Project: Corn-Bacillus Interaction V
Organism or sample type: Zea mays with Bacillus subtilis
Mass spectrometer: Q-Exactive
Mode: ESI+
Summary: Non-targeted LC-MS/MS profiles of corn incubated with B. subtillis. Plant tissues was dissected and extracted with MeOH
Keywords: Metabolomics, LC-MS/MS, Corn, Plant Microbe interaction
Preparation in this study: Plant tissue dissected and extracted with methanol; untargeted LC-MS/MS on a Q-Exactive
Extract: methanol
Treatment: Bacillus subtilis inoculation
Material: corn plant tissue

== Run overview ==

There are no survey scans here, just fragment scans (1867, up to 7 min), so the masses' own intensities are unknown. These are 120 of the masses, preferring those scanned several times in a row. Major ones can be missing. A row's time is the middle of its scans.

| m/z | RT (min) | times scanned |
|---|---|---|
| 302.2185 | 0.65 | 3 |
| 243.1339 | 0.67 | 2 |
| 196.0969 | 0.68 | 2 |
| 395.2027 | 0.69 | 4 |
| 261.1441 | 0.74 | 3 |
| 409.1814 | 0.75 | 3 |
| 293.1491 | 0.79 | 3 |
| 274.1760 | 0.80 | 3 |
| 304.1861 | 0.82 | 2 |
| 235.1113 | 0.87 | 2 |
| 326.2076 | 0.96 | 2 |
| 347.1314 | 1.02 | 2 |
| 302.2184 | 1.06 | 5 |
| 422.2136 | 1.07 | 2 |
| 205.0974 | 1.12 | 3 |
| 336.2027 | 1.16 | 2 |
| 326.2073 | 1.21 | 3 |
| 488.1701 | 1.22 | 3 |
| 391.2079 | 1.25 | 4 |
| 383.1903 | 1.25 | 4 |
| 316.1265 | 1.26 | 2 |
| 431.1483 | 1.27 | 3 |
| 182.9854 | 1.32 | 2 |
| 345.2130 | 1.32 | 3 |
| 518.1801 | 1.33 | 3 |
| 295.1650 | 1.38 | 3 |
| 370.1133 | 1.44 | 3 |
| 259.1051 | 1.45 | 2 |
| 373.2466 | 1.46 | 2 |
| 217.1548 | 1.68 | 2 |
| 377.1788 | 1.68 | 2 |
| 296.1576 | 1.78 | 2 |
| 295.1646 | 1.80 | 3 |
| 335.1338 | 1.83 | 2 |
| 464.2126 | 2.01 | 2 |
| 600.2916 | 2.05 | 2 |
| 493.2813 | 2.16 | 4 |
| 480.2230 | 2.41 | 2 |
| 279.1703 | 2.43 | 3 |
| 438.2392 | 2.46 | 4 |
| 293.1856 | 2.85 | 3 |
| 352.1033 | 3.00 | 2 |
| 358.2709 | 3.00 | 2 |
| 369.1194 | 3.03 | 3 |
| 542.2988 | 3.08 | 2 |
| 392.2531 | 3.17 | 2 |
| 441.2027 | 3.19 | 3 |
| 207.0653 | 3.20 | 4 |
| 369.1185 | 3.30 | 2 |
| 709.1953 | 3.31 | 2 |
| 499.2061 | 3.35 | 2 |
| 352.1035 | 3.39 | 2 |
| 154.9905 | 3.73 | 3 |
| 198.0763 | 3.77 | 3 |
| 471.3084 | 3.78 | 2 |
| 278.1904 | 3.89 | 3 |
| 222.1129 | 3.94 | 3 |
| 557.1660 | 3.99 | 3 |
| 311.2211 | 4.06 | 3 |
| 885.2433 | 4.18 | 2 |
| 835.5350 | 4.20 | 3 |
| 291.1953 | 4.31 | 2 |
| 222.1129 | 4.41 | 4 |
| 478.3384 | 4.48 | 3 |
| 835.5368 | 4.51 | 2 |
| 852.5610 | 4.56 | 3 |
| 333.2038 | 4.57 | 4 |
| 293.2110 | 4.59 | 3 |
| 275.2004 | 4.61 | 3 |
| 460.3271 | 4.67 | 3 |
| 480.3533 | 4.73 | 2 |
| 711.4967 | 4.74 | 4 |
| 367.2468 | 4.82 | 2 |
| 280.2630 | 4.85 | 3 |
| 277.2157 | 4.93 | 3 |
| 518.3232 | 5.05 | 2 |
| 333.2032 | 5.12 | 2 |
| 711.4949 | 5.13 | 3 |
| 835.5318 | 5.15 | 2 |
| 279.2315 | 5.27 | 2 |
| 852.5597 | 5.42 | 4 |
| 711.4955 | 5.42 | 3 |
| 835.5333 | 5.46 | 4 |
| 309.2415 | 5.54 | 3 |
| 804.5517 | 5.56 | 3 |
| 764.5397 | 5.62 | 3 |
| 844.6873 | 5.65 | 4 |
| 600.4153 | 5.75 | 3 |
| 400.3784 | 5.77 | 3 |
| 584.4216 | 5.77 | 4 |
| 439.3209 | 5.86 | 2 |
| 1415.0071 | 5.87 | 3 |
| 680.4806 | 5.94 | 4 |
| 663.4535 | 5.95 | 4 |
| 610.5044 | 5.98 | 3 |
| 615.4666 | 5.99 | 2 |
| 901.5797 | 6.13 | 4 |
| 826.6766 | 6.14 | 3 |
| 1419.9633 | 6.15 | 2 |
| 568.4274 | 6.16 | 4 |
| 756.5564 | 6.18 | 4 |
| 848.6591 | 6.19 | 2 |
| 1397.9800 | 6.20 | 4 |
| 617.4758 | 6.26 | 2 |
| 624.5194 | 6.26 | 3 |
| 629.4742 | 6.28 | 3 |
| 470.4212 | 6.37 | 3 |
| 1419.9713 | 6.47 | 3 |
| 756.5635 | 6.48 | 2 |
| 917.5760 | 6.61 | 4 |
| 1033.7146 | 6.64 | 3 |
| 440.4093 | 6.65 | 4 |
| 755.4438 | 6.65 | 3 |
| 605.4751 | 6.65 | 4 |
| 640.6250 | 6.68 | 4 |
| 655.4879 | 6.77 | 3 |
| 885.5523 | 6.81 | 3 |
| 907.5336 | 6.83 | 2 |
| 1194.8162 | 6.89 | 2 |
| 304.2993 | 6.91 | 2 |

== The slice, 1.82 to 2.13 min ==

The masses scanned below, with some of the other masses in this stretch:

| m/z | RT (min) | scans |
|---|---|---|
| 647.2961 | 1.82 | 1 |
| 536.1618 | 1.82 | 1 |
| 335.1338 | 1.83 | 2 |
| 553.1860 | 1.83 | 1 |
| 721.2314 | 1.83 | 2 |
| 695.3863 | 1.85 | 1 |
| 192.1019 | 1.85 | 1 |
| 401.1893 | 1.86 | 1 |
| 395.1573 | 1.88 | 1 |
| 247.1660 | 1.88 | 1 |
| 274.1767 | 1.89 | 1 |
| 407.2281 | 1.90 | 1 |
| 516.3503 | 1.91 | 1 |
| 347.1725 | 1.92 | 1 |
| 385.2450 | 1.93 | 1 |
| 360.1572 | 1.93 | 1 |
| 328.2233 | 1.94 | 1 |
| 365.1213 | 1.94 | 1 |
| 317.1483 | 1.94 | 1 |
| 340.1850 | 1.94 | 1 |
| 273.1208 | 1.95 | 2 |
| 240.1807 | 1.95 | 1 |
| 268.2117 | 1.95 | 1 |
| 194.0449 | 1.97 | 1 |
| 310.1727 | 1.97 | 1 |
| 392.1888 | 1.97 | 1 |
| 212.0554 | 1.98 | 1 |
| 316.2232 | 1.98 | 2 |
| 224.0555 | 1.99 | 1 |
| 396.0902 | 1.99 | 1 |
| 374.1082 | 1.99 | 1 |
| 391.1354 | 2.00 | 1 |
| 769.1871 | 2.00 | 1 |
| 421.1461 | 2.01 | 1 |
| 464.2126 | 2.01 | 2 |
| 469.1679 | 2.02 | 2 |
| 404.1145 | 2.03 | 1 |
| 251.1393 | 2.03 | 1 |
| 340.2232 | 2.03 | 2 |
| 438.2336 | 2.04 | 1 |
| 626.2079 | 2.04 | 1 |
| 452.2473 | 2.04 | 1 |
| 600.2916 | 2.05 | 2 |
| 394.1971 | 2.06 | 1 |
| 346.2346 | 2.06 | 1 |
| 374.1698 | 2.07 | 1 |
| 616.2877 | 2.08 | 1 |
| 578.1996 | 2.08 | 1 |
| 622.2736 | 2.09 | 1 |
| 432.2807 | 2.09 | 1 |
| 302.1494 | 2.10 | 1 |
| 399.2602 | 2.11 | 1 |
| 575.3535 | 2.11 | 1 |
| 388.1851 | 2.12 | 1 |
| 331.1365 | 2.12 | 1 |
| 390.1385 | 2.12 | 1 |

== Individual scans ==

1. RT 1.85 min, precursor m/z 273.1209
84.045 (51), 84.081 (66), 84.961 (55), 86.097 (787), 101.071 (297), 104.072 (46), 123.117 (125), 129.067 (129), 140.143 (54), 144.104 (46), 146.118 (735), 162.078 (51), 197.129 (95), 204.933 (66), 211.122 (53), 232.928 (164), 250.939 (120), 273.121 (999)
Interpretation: Ion formula probably C13H18N2NaO3+. This ion alone may not settle the call. (p = 0.53).
Annotated peaks: 84.045 C4H6NO+; 84.081 C5H10N+; 86.097 C5H12N+; 101.071 C4H9N2O+; 104.072 C4H10NO2+; 123.117 C9H15+; 146.118 C7H16NO2+; 197.129 C10H17N2O2+ (loss of C3HNaO); 273.121 C13H18N2NaO3+ (precursor)

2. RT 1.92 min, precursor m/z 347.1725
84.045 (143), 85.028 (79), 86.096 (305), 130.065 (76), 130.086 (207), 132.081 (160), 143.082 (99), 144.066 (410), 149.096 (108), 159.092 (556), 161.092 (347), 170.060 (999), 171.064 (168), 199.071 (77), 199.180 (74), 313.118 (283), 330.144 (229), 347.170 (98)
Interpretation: Tentative formulas, best first: C17H23N4O4+ 0.77. If C17H23N4O4+: fragments: 330.144 C17H20N3O4+, 199.071 C8H11N2O4+, 170.060 C11H8NO+, 161.092 C6H13N2O3+, 159.092 C10H11N2+, 149.096 C10H13O+, 144.066 C6H10NO3+, 143.082 C6H11N2O2+, 132.081 C9H10N+, 130.086 C6H12NO2+, 130.065 C9H8N+, 86.096 C5H12N+, 85.028 C4H5O2+, 84.045 C4H6NO+.

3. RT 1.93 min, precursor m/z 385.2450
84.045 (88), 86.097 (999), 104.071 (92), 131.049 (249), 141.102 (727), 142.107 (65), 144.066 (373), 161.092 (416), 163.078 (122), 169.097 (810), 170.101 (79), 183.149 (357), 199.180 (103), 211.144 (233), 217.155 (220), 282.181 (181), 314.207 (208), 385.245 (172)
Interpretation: Likely formula C18H32N4O5 ([M+H]+, ion C18H33N4O5+). A better scan would help confirm this. (p = 0.88).
Annotated peaks: 84.045 C4H6NO+; 86.097 C5H12N+; 104.071 C4H10NO2+; 131.049 C9H7O+; 141.102 C7H13N2O+; 144.066 C6H10NO3+; 161.092 C6H13N2O3+; 169.097 C8H13N2O2+; 183.149 C10H19N2O+; 199.180 C11H23N2O+; 211.144 C11H19N2O2+; 217.155 C10H21N2O3+; 282.181 C14H24N3O3+; 314.207 C15H28N3O4+ (loss of C3H5NO); 385.245 C18H33N4O5+ (precursor)
Structure candidates for C18H32N4O5 [M+H]+, most likely first: CC(C)CC(NC(=O)C1CCCN1C(=O)C(N)C(C)C)C(=O)NCC(=O)O (in silico), p=0.12; CCC(C)C(NC(=O)C1CCCN1C(=O)C(N)C(C)C)C(=O)NCC(=O)O (in silico), p=0.03; not listed, p=0.85

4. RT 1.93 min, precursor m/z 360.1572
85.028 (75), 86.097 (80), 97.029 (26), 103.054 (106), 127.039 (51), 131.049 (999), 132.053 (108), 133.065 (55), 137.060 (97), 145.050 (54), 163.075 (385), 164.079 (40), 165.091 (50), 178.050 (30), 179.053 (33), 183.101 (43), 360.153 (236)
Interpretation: Fragments with one fitting formula: 127.039 C6H7O3+, 103.054 C8H7+, 86.097 C5H12N+, 85.028 C4H5O2+.

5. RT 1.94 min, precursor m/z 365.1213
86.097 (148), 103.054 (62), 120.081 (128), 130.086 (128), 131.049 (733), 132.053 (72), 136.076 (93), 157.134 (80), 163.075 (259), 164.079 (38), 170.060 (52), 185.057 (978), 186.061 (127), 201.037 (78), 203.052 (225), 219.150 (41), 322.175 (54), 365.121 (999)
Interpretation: Mass differences fit C6H12O6 to 185.057. Fragments with one fitting formula: 157.134 C8H17N2O+, 136.076 C8H10NO+, 120.081 C8H10N+, 103.054 C8H7+, 86.097 C5H12N+. Often a marker: 86.097 (leucine or isoleucine immonium); isomers are possible.

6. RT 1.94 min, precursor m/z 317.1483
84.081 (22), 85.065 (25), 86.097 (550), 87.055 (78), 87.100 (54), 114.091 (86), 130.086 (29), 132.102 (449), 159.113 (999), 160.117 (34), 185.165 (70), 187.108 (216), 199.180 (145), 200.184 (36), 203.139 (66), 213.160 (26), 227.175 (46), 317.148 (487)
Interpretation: Likely formula C15H22N2O4 ([M+Na]+, ion C15H22N2NaO4+). (p = 0.81). Class: Carboxylic acids and derivatives. This ion alone may not settle the call.
Annotated peaks: 86.097 C5H12N+; 87.055 C3H7N2O+; 114.091 C6H12NO+; 132.102 C6H14NO2+; 159.113 C7H15N2O2+; 187.108 C8H15N2O3+; 203.139 C9H19N2O3+; 317.148 C15H22N2NaO4+ (precursor)

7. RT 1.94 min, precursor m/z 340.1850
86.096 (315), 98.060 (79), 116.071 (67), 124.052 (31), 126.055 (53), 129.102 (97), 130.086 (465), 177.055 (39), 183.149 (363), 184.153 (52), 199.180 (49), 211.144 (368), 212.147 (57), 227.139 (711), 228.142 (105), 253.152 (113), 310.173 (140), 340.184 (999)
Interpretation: Fragments with one fitting formula: 130.086 C6H12NO2+, 129.102 C6H13N2O+, 126.055 C6H8NO2+, 116.071 C5H10NO2+, 98.060 C5H8NO+, 86.096 C5H12N+. Often a marker: 86.096 (leucine or isoleucine immonium); isomers are possible.

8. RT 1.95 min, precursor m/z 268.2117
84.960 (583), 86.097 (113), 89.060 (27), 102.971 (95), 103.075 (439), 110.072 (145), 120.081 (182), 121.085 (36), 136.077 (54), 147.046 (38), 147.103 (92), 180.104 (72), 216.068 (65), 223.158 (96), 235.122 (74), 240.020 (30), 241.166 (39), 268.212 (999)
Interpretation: Ion formula probably C12H30NO5+. A better scan would help confirm this.

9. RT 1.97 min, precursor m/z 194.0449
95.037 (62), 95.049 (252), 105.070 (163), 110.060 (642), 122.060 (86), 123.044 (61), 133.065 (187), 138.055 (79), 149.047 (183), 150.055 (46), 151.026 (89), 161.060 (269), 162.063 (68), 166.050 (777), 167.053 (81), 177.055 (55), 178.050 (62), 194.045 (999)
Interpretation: Composition C9H8NO4+; not identified further. (p = 1.00).
Annotated peaks: 95.049 C6H7O+ (loss of C3HNO3); 110.060 C6H8NO+ (loss of C3O3); 122.060 C7H8NO+ (loss of C2O3); 123.044 C7H7O2+ (loss of C2HNO2); 138.055 C7H8NO2+ (loss of C2O2); 149.047 C8H7NO2+•; 150.055 C8H8NO2+ (loss of CO2); 151.026 C7H5NO3+•; 166.050 C8H8NO3+ (loss of CO); 194.045 C9H8NO4+ (precursor)

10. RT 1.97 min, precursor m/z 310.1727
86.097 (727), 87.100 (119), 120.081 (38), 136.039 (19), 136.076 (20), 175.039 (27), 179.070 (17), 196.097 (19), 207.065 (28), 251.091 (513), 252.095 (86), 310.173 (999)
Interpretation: Likely formula C13H25N3O4 ([M+Na]+, ion C13H25N3NaO4+). This ion alone may not settle the call. (p = 0.86).
Annotated peaks: 86.097 C5H12N+; 120.081 C8H10N+; 310.173 C13H25N3NaO4+ (precursor)

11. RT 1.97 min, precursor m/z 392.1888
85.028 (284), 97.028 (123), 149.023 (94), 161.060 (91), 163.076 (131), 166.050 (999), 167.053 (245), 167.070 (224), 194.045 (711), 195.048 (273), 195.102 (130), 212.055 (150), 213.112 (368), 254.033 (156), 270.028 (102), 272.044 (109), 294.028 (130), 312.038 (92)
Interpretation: Ion formula probably C17H30NO9+. A better scan would help confirm this. (p = 0.82).
Annotated peaks: 85.028 C4H5O2+; 97.028 C5H5O2+; 149.023 C8H5O3+; 161.060 C10H9O2+; 163.076 C10H11O2+; 166.050 C8H8NO3+; 167.070 C9H11O3+; 194.045 C9H8NO4+; 195.102 C11H15O3+; 212.055 C9H10NO5+; 213.112 C11H17O4+

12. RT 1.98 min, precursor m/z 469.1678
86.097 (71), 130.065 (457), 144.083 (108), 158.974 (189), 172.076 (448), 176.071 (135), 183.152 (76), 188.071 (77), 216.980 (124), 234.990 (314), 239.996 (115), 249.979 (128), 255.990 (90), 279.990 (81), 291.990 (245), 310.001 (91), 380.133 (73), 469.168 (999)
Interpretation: Fragments with one fitting formula: 130.065 C9H8N+, 86.097 C5H12N+. Often a marker: 130.065 (indole methylene), 86.097 (leucine or isoleucine immonium); isomers are possible.

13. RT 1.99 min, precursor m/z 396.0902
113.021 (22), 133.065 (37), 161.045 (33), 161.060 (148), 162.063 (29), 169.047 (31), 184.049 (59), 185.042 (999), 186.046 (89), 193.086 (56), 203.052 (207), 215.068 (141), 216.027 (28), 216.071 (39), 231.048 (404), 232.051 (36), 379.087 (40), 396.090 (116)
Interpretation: [M+Na]+ of C15H19NO10; probably DIMBOA + O-Hex, COc1ccc2c(c1)OC(OC1OC(CO)C(O)C(O)C1O)C(=O)N2O or a near isomer. (p = 0.82).
Annotated peaks: 161.060 C10H9O2+; 185.042 C6H10NaO5+; 193.086 C11H13O3+; 203.052 C6H12NaO6+; 215.068 C11H12NaO3+; 231.048 C7H12NaO7+; 396.090 C15H19NNaO10+ (precursor)

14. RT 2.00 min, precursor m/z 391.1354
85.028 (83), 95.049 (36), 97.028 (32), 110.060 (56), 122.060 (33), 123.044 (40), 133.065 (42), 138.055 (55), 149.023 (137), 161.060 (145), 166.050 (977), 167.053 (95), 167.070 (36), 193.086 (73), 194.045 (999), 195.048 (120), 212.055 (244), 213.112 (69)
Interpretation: Appears at about the same time as scan 13, and the two masses fit one molecule, C15H19NO10, as [M+Na]+ there and [M+NH4]+ here. [M+NH4]+ of C15H19NO10; probably DIMBOA + O-Hex, COc1ccc2c(c1)OC(OC1OC(CO)C(O)C(O)C1O)C(=O)N2O or a near isomer. (p = 0.89).
Annotated peaks: 85.028 C4H5O2+; 110.060 C6H8NO+; 123.044 C7H7O2+; 133.065 C9H9O+; 138.055 C7H8NO2+; 149.023 C8H5O3+; 161.060 C10H9O2+; 166.050 C8H8NO3+; 193.086 C11H13O3+; 194.045 C9H8NO4+; 212.055 C9H10NO5+; 213.112 C11H17O4+

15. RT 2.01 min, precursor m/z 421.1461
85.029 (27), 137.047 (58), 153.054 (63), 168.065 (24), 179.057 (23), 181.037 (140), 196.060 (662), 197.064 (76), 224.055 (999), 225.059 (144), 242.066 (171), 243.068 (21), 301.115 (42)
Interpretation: [M+NH4]+ of C16H21NO11; probably COc1ccc2c(c1OC)OC(OC1OC(CO)C(O)C(O)C1O)C(=O)N2O or a near isomer. (p = 0.72). Class: Organooxygen compounds.
Annotated peaks: 153.054 C8H9O3+; 181.037 C8H7NO4+•; 196.060 C9H10NO4+; 224.055 C10H10NO5+; 242.066 C10H12NO6+

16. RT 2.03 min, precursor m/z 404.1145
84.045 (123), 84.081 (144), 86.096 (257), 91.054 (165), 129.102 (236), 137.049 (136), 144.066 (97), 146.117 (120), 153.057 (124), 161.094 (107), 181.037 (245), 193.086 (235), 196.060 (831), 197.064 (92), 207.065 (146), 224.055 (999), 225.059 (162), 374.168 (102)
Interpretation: Fragments with one fitting formula: 144.066 C6H10NO3+, 91.054 C7H7+, 86.096 C5H12N+, 84.081 C5H10N+, 84.045 C4H6NO+. Often a marker: 91.054 (benzyl or tropylium), 86.096 (leucine or isoleucine immonium); isomers are possible.

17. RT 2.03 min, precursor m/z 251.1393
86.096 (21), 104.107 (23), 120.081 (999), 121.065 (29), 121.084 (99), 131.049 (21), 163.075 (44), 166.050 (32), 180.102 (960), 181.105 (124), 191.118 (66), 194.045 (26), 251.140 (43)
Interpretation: Tentatively COC(=O)C(Cc1ccccc1)NC(=O)C(C)N or a related isomer (C13H18N2O3, [M+H]+). (p = 0.62).
Annotated peaks: 120.081 C8H10N+; 163.075 C10H11O2+ (loss of C3H8N2O); 180.102 C10H14NO2+ (loss of C3H5NO); 191.118 C11H15N2O+ (loss of C2H4O2); 251.140 C13H19N2O3+ (precursor)

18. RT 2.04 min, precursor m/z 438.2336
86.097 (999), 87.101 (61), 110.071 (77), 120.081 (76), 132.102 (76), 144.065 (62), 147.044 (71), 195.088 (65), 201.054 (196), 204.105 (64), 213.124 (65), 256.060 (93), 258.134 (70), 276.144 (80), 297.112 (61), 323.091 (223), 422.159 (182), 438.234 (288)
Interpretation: Fragments with one fitting formula: 144.065 C6H10NO3+, 132.102 C6H14NO2+, 120.081 C8H10N+, 110.071 C5H8N3+, 86.097 C5H12N+. Often a marker: 86.097 (leucine or isoleucine immonium); isomers are possible.

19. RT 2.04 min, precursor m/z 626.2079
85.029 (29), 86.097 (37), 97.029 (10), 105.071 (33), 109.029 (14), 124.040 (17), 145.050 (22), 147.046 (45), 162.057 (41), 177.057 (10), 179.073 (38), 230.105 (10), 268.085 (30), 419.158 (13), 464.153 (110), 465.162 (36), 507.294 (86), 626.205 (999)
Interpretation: Fragments with one fitting formula: 85.029 C4H5O2+.

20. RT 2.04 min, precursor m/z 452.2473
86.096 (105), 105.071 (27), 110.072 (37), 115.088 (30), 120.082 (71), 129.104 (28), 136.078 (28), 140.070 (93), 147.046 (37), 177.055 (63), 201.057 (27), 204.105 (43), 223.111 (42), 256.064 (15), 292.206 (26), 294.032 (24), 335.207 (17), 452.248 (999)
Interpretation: Fragments with one fitting formula: 86.096 C5H12N+. Often a marker: 86.096 (leucine or isoleucine immonium); isomers are possible.

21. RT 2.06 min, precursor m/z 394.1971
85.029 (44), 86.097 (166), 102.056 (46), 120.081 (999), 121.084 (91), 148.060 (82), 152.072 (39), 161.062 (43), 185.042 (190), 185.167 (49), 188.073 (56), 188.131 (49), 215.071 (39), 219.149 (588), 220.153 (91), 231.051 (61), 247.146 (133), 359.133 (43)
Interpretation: Tentatively Val-Phe-Glu, CC(C)C(N)C(=O)NC(Cc1ccccc1)C(=O)NC(CCC(=O)O)C(=O)O or a related isomer (C19H27N3O6, [M+H]+). (p = 0.66).
Annotated peaks: 85.029 C4H5O2+; 86.097 C5H12N+; 120.081 C8H10N+; 148.060 C5H10NO4+; 219.149 C13H19N2O+

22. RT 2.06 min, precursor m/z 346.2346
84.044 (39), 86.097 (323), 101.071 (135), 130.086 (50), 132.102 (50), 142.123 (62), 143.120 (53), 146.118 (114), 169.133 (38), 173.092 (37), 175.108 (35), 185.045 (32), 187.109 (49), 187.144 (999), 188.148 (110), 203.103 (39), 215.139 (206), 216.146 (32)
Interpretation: Tentatively Thr-Ile-Leu, CCC(C)C(NC(=O)C(N)C(C)O)C(=O)NC(CC(C)C)C(=O)O or a related isomer (C16H31N3O5, [M+H]+). (p = 0.51).
Annotated peaks: 86.097 C5H12N+; 101.071 C4H9N2O+; 130.086 C6H12NO2+; 132.102 C6H14NO2+; 142.123 C8H16NO+; 146.118 C7H16NO2+; 187.144 C9H19N2O2+; 215.139 C10H19N2O3+
Structure candidates for C16H31N3O5 [M+H]+, most likely first: Thr-Ile-Leu, CCC(C)C(NC(=O)C(N)C(C)O)C(=O)NC(CC(C)C)C(=O)O, p=0.08; Thr-Ile-Ile, CCC(C)C(NC(=O)C(NC(=O)C(N)C(C)O)C(C)CC)C(=O)O, p=0.05; Thr-Leu-Leu, CC(C)CC(NC(=O)C(CC(C)C)NC(=O)C(N)C(C)O)C(=O)O, p=0.05; Thr-Leu-Ile, CCC(C)C(NC(=O)C(CC(C)C)NC(=O)C(N)C(C)O)C(=O)O, p=0.04; not listed, p=0.78

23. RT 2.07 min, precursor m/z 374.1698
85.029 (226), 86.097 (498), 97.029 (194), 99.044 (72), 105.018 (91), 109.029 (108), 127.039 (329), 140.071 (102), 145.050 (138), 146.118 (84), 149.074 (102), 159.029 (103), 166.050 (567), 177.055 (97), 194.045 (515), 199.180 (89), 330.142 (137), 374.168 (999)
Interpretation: Ion formula probably C17H25N3NaO5+. This ion alone may not settle the call. (p = 0.66).
Annotated peaks: 85.029 C4H5O2+; 86.097 C5H12N+; 97.029 C5H5O2+; 99.044 C5H7O2+; 105.018 C3H5O4+; 109.029 C6H5O2+; 127.039 C6H7O3+; 140.071 C7H10NO2+; 145.050 C6H9O4+; 146.118 C7H16NO2+; 159.029 C6H7O5+; 166.050 C8H8NO3+; 177.055 C10H9O3+; 194.045 C9H8NO4+; 199.180 C11H23N2O+; 330.142 C15H21N3NaO4+ (loss of C2H4O); 374.168 C17H25N3NaO5+ (precursor)

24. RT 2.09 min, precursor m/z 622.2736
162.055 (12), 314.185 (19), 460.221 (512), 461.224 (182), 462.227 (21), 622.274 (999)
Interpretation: Likely formula C31H41N3O9 ([M+Na]+, ion C31H41N3NaO9+). (p = 0.87).
Annotated peaks: 460.221 C25H31N3NaO4+; 622.274 C31H41N3NaO9+ (precursor)
Structure candidates for C31H41N3O9 [M+Na]+, most likely first: O=C1CC(c2ccc(OC3OC(CO)C(O)C(O)C3O)cc2)NCCCCN(C(=O)C=Cc2ccc(O)cc2)CCCN1 (in silico), p=0.09; NCCCNCCCC(C(=O)C=Cc1ccc(O)cc1)N(C(=O)C=Cc1ccc(O)cc1)C1OC(CO)C(O)C(O)C1O, p=0.09; O=C(C=Cc1ccc(O)cc1)NCCCCNCCCNC(=O)C=Cc1ccc(OC2OC(CO)C(O)C(O)C2O)cc1 (in silico), p=0.03; O=C(C=Cc1ccc(OC2OC(CO)C(O)C(O)C2O)cc1)NCCCCNCCCNC(=O)C=Cc1ccc(O)cc1 (in silico), p=0.03; not listed, p=0.76

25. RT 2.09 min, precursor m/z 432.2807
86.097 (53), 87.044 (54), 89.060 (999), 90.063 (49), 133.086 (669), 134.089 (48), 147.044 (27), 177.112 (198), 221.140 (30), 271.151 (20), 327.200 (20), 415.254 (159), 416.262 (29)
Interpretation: Likely Nonaethylene glycol, OCCOCCOCCOCCOCCOCCOCCOCCOCCO (C18H38O10, [M+NH4]+). (p = 0.87).
Annotated peaks: 87.044 C4H7O2+; 89.060 C4H9O2+ (*CCOCCO); 133.086 C6H13O3+ (*CCOCCOCCO); 177.112 C8H17O4+ (*CCOCCOCCOCCO); 415.254 C18H39O10+ (loss of NH3)
Structure candidates for C18H38O10 [M+NH4]+, most likely first: Nonaethylene glycol, OCCOCCOCCOCCOCCOCCOCCOCCOCCO, p=0.87; not listed, p=0.13

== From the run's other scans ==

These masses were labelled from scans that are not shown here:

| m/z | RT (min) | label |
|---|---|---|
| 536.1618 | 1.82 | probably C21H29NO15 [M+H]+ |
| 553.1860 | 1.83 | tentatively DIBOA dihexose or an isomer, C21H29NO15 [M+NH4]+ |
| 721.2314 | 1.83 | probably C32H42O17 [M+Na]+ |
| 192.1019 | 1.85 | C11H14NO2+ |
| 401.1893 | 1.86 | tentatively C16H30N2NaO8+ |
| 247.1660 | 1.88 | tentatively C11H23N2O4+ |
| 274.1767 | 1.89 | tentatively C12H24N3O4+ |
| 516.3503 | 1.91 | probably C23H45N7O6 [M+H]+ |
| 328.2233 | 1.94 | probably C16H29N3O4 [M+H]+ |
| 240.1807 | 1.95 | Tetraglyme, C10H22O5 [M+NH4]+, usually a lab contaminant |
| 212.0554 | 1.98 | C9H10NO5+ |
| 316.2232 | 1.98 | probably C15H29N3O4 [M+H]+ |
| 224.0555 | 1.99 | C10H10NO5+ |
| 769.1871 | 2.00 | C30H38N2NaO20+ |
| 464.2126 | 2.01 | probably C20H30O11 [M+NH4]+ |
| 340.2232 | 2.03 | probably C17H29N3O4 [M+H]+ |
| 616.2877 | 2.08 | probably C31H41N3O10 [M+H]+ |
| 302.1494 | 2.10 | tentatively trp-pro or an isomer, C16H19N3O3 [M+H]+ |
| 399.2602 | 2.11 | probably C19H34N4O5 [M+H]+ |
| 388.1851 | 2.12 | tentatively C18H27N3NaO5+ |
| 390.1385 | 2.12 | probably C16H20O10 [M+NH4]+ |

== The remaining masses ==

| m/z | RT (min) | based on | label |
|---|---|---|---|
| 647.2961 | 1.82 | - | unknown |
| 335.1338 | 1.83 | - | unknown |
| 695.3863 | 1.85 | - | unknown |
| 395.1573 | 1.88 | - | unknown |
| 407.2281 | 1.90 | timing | probably [M+Na]+ of the molecule that gives 385.2450 (C18H32N4O5) |
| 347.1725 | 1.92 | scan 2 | unknown |
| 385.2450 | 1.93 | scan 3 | probably C18H32N4O5 [M+H]+ |
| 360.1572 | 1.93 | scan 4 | unknown |
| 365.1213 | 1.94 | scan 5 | unknown |
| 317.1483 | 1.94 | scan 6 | probably C15H22N2O4 [M+Na]+ |
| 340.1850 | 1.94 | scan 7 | unknown |
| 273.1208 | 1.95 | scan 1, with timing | probably [M+Na]+ of the molecule that gives 251.1393 (tentatively COC(=O)C(Cc1ccccc1)NC(=O)C(C)N or an isomer) |
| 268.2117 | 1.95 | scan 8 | tentatively C12H30NO5+ |
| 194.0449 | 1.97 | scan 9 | C9H8NO4+ |
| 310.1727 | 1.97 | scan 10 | probably C13H25N3O4 [M+Na]+ |
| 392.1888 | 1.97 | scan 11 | tentatively C17H30NO9+ |
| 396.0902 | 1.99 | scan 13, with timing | probably [M+Na]+ of the molecule that gives 391.1354 (likely DIMBOA + O-Hex or an isomer) |
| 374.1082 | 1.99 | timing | probably [M+H]+ of the molecule that gives 391.1354 (likely DIMBOA + O-Hex or an isomer) |
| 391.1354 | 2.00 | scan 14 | likely DIMBOA + O-Hex or an isomer, C15H19NO10 [M+NH4]+ |
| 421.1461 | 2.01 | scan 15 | likely COc1ccc2c(c1OC)OC(OC1OC(CO)C(O)C(O)C1O)C(=O)N2O or an isomer, C16H21NO11 [M+NH4]+ |
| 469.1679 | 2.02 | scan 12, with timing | probably [M+Na]+ of the molecule that gives 464.2126 (C20H30O11) |
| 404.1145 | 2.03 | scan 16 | unknown |
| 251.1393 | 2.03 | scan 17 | tentatively COC(=O)C(Cc1ccccc1)NC(=O)C(C)N or an isomer, C13H18N2O3 [M+H]+ |
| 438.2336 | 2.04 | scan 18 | unknown |
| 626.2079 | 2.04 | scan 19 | unknown |
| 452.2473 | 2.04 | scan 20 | unknown |
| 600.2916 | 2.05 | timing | probably [M+H]+ of the molecule that gives 622.2736 (C31H41N3O9) |
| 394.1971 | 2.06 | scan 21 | tentatively Val-Phe-Glu or an isomer, C19H27N3O6 [M+H]+ |
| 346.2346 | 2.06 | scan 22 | tentatively Thr-Ile-Leu or an isomer, C16H31N3O5 [M+H]+ |
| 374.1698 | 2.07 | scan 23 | tentatively C17H25N3NaO5+ |
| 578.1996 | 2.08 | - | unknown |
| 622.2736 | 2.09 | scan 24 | probably C31H41N3O9 [M+Na]+ |
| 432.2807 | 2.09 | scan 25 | likely Nonaethylene glycol, C18H38O10 [M+NH4]+, usually a lab contaminant |
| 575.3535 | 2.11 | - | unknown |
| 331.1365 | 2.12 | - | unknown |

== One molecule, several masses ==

- At 1.93 min, 2 masses probably come from one molecule, C18H32N4O5: 385.2450 [M+H]+ and 407.2281 [M+Na]+.
- At 2.00 min, 3 masses probably come from one molecule, likely DIMBOA + O-Hex or an isomer (C15H19NO10): 391.1354 [M+NH4]+, 374.1082 [M+H]+ and 396.0902 [M+Na]+.
- At 2.01 min, 2 masses probably come from one molecule, C20H30O11: 464.2126 [M+NH4]+ and 469.1679 [M+Na]+.
- At 2.03 min, 2 masses probably come from one molecule, tentatively COC(=O)C(Cc1ccccc1)NC(=O)C(C)N or an isomer (C13H18N2O3): 251.1393 [M+H]+ and 273.1208 [M+Na]+.
- At 2.09 min, 2 masses probably come from one molecule, C31H41N3O9: 622.2736 [M+Na]+ and 600.2916 [M+H]+.